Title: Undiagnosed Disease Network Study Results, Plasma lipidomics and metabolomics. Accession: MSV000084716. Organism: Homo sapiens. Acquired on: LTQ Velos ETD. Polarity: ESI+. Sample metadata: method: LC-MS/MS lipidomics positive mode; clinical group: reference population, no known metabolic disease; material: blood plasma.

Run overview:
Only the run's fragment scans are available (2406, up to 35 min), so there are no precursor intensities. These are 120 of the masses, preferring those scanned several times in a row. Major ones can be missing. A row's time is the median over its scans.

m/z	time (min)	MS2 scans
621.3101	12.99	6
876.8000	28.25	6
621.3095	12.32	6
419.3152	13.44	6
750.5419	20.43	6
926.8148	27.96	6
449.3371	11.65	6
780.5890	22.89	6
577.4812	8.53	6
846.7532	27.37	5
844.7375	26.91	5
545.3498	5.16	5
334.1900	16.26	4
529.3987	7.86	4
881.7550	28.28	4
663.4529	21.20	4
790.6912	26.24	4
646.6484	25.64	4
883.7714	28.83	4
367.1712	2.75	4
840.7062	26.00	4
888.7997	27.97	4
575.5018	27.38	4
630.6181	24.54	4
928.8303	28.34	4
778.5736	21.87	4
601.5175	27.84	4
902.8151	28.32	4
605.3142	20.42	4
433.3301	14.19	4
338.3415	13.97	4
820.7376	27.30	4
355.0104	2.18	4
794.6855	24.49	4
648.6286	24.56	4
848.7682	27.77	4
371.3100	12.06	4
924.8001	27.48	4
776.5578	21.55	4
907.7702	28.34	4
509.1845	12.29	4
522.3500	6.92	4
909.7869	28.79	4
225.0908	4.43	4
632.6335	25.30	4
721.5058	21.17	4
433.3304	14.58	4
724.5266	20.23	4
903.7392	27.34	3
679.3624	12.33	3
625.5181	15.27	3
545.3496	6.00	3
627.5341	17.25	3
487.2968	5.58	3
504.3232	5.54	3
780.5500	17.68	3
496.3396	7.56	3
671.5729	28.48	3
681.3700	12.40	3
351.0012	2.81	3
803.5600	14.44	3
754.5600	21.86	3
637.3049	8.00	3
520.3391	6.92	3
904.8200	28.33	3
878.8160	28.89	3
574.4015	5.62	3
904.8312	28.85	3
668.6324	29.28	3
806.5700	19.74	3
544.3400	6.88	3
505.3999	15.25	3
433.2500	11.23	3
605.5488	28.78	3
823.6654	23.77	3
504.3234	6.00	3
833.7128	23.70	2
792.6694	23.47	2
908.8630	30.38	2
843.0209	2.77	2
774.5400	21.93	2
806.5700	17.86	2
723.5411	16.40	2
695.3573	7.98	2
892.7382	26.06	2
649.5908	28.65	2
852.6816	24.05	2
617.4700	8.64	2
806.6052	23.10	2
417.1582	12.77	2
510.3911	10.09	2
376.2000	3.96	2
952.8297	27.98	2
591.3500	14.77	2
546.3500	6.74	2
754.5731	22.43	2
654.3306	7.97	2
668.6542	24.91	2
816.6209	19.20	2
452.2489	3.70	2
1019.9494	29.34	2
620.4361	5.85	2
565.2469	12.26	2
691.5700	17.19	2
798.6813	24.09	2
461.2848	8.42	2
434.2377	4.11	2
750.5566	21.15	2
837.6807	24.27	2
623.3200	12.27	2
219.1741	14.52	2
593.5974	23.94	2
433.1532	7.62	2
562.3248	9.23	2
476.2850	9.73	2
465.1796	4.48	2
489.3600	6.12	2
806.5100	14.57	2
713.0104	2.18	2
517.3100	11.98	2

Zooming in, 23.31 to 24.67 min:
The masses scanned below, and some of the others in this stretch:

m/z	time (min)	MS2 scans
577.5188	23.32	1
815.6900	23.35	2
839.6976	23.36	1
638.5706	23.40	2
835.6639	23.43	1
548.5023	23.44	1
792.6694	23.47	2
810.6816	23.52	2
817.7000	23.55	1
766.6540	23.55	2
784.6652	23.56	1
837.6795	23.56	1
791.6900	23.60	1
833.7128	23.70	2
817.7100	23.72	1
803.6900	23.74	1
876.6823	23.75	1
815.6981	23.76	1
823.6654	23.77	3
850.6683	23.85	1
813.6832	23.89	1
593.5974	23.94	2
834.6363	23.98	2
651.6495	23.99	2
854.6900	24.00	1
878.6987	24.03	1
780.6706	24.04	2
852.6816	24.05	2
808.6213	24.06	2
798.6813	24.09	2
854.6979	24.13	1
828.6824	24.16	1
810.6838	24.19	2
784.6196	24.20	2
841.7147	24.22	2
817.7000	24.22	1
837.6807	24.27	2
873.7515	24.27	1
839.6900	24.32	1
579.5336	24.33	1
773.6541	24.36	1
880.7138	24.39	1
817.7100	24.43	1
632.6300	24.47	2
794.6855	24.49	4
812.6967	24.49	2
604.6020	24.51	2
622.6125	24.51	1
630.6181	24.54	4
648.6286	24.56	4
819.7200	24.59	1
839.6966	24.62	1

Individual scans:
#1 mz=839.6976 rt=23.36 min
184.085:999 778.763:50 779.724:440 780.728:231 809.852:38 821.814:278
C49H96N2O6P+; most likely C49H95N2O6P as [M+H]+. No structure assigned. Confidence 0.86. Likely class: Sphingolipids. This scan alone may not settle the call.
Peak formulas, by exact mass: 184.085 = C8H12N2O3+•

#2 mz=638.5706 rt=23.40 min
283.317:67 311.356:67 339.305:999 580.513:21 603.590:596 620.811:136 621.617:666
Ion formula probably C39H76NO5+.

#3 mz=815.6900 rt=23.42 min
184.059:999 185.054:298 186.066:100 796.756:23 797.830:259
Ion formula probably C47H94N2O6P+. The selected precursor is its M+2 isotope peak.

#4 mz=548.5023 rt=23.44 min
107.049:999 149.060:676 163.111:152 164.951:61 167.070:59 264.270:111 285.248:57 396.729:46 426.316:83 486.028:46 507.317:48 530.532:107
[M+NH4]+ of C35H62O3; probably Irganox 1076, CCCCCCCCCCCCCCCCCCOC(=O)CCc1cc(C(C)(C)C)c(O)c(C(C)(C)C)c1 or a near isomer. Confidence 0.79. Likely class: Fatty Acyls.
Peak formulas, by exact mass: 167.070 = C9H11O3+; 163.111 = C11H15O+; 149.060 = C9H9O2+; 107.049 = C7H7O+
Possible structures for C35H62O3 [M+NH4]+ (probability): Irganox 1076, CCCCCCCCCCCCCCCCCCOC(=O)CCc1cc(C(C)(C)C)c(O)c(C(C)(C)C)c1 0.39; docosyl 3-(3-tert-butyl-4-hydroxyphenyl)propanoate, CCCCCCCCCCCCCCCCCCCCCCOC(=O)CCc1ccc(O)c(C(C)(C)C)c1 0.13; hexacosyl 3-(4-hydroxyphenyl)propanoate, CCCCCCCCCCCCCCCCCCCCCCCCCCOC(=O)CCc1ccc(O)cc1 0.07; CCCCCCCCCCCCCCC(CCC)OC(=O)CCc1cc(C(C)(C)C)c(O)c(C(C)(C)C)c1 0.04; CCCCCCCCCCCC(CCCCCC)OC(=O)CCc1cc(C(C)(C)C)c(O)c(C(C)(C)C)c1 0.04; none of these 0.33

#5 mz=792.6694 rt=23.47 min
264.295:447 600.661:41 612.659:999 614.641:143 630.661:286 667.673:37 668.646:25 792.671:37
The ion is C48H90NO7+. This scan alone may not settle the call.

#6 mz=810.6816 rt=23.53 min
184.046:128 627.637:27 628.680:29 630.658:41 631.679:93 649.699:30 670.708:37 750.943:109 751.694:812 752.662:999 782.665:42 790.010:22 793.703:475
The ion is C48H92NO8+. This scan alone may not settle the call. Some main peaks are unassigned, so the spectrum may be mixed.

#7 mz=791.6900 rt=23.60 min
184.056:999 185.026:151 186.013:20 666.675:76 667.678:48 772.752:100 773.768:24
Ion formula probably C45H94N2O6P+. The selected precursor is its M+2 isotope peak.

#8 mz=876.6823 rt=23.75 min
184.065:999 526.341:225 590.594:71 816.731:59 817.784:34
Ion formula probably C52H95NO7P+. This scan alone may not settle the call. Confidence 0.79.
Peak formulas, by exact mass: 526.341 = C29H51O6P+•

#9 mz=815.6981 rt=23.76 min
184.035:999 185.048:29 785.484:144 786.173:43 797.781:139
Ion formula probably C47H96N2O6P+.

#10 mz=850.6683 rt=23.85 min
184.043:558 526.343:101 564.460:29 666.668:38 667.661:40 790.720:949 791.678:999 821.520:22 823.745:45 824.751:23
Ion formula probably C50H93NO7P+.

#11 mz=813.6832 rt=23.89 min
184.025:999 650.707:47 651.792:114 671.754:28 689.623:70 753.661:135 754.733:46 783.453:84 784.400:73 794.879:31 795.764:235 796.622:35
Ion formula probably C47H94N2O6P+. This scan alone may not settle the call.

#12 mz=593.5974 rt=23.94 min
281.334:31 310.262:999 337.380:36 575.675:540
Ion formula probably C38H77N2O2+.

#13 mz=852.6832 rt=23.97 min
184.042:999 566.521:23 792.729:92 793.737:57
Ion formula probably C50H95NO7P+. This scan alone may not settle the call.

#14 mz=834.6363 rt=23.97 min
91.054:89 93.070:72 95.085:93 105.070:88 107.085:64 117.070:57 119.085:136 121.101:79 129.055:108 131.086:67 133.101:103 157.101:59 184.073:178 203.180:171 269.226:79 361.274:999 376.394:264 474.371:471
The ion is C49H89NO7P+. Confidence 0.93. Likely class: Glycerophospholipids.
Peak formulas, by exact mass: 474.371 = C26H53NO4P+; 376.394 = C26H50N+; 361.274 = C23H37O3+; 269.226 = C20H29+; 203.180 = C15H23+; 184.073 = C5H15NO4P+; 157.101 = C12H13+; 133.101 = C10H13+; 131.086 = C10H11+; 129.055 = C6H9O3+; 121.101 = C9H13+; 119.085 = C9H11+; 117.070 = C9H9+; 107.085 = C8H11+; 105.070 = C8H9+; 95.085 = C7H11+; 93.070 = C7H9+; 91.054 = C7H7+

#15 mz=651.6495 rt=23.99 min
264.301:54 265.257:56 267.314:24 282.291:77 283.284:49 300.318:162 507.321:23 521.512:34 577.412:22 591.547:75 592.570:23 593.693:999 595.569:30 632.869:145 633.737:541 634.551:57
Reads as inorganic or metal-containing ion. This scan alone may not settle the call. Confidence 0.78.

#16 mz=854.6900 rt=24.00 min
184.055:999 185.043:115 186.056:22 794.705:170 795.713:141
Ion formula probably C50H95NO7P+. The selected precursor is its M+2 isotope peak.

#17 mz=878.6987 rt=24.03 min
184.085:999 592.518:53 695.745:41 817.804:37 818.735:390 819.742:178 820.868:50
Ion formula probably C52H97NO7P+. This scan alone may not settle the call.

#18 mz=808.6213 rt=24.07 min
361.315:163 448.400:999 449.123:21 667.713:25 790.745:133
The ion is C47H87NO7P+. This scan alone may not settle the call.

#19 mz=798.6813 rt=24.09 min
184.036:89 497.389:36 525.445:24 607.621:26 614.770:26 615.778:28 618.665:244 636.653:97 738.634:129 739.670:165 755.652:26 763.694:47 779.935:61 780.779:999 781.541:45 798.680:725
The ion is C47H92NO8+. This scan alone may not settle the call.

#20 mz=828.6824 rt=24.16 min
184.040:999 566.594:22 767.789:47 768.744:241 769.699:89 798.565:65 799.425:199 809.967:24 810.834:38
Lipid PC O-40:2 (C48H94NO7P, [M+H]+); chains and positions are not fixed. This scan alone may not settle the call. Confidence 0.93.
Peak formulas, by exact mass: 184.040 = C11H6NO2+

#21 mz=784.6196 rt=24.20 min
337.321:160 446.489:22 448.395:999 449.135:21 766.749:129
Ion formula probably C45H87NO7P+.

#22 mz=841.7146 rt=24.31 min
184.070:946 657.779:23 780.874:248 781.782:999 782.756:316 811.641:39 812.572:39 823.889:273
Ion formula probably C49H98N2O6P+. This scan alone may not settle the call. Some main peaks are unassigned, so the spectrum may be mixed.

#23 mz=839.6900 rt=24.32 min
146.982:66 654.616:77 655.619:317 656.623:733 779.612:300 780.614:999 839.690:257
Ion formula probably C47H95N2NaO6P+. The selected precursor is its M+2 isotope peak. Confidence 0.53.

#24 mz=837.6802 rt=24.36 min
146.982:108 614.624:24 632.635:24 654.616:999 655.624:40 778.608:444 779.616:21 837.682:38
Likely the lipid SM 42:1;O2 (C47H95N2O6P, [M+Na]+). Confidence 0.83.
Peak formulas, by exact mass: 837.682 = precursor; 778.608 = C44H86NNaO6P+ (C3H9N lost); 146.982 = C2H5NaO4P+

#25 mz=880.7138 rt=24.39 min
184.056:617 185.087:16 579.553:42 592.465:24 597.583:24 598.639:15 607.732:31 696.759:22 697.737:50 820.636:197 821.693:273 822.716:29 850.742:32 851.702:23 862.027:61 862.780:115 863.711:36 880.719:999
Ion formula probably C52H99NO7P+. This scan alone may not settle the call.

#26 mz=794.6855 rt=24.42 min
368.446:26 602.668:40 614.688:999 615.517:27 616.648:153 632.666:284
The ion is C48H92NO7+. This scan alone may not settle the call.

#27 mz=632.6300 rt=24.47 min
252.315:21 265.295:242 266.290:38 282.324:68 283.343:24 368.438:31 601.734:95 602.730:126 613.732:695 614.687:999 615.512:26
Reads as inorganic or metal-containing ion. This scan alone may not settle the call. Confidence 0.78.

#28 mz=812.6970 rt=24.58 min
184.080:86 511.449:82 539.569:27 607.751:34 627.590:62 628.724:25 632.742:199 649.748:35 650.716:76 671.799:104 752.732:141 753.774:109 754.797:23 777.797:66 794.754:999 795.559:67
The ion is C48H94NO8+. This scan alone may not settle the call. Some main peaks are unassigned, so the spectrum may be mixed.

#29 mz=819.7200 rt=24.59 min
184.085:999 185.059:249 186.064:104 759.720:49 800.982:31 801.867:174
A weak lead: SM 42:0;O2, C47H97N2O6P, [M+H]+. The selected precursor is its M+2 isotope peak. Confidence 0.61.

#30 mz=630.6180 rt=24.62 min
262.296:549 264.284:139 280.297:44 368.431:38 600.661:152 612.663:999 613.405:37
The ion is C42H80NO2+. This scan alone may not settle the call. Some main peaks are unassigned, so the spectrum may be mixed.

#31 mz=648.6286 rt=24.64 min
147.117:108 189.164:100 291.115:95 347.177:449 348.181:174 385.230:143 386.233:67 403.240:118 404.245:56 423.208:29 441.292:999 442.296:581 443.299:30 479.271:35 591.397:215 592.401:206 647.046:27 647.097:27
The ion is C42H82NO3+. This scan alone may not settle the call.

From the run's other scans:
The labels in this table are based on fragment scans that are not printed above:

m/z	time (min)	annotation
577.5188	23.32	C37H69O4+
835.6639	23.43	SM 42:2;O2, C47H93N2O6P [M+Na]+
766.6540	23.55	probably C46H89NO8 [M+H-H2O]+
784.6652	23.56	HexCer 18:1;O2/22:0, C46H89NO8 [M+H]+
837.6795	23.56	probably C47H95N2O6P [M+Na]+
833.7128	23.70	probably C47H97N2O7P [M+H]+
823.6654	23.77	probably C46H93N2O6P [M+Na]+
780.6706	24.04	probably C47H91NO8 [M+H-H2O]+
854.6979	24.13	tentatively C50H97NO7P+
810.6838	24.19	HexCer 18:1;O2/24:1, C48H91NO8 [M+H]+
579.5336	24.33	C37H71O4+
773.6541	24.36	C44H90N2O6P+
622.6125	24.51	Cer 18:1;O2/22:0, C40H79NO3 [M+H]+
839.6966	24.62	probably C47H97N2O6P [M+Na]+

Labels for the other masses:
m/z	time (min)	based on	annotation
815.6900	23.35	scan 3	perhaps an isotope peak of C47H94N2O6P+
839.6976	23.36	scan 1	probably C49H95N2O6P [M+H]+
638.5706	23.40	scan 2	tentatively C39H76NO5+
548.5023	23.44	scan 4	likely Irganox 1076 or an isomer, C35H62O3 [M+NH4]+, usually a lab contaminant
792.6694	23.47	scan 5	probably C48H90NO7+
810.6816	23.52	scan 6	probably C48H92NO8+ (the spectrum may be mixed)
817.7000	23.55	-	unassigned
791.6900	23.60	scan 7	perhaps an isotope peak of C45H94N2O6P+
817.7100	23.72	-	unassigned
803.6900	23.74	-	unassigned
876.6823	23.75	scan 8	tentatively C52H95NO7P+
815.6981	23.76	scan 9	tentatively C47H96N2O6P+
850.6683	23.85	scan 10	tentatively C50H93NO7P+
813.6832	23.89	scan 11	tentatively C47H94N2O6P+
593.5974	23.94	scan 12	tentatively C38H77N2O2+
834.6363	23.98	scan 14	C49H89NO7P+
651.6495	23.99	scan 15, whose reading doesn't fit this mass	unassigned
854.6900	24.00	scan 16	perhaps an isotope peak of C50H95NO7P+
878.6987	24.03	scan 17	tentatively C52H97NO7P+
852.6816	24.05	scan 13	tentatively C50H95NO7P+
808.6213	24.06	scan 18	probably C47H87NO7P+
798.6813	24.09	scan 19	probably C47H92NO8+
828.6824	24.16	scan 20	likely PC O-40:2, C48H94NO7P [M+H]+
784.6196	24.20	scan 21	tentatively C45H87NO7P+
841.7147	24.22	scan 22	tentatively C49H98N2O6P+ (the spectrum may be mixed)
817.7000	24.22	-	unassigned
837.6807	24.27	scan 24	likely SM 42:1;O2, C47H95N2O6P [M+Na]+
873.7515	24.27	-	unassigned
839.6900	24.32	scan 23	perhaps an isotope peak of C47H95N2NaO6P+
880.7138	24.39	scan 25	tentatively C52H99NO7P+
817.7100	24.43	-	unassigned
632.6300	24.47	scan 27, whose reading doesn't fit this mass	unassigned
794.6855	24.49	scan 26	probably C48H92NO7+
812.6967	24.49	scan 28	probably C48H94NO8+ (the spectrum may be mixed)
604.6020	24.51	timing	probably [M+H-H2O]+ of the molecule that gives 622.6125 (Cer 18:1;O2/22:0)
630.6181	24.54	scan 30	probably C42H80NO2+ (the spectrum may be mixed)
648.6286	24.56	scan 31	probably C42H82NO3+
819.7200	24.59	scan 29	perhaps an isotope peak of C47H98N2O6P+

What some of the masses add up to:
- At 24.51 min, 2 masses probably come from one molecule, Cer 18:1;O2/22:0 (C40H79NO3): 622.6125 [M+H]+ and 604.6020 [M+H-H2O]+.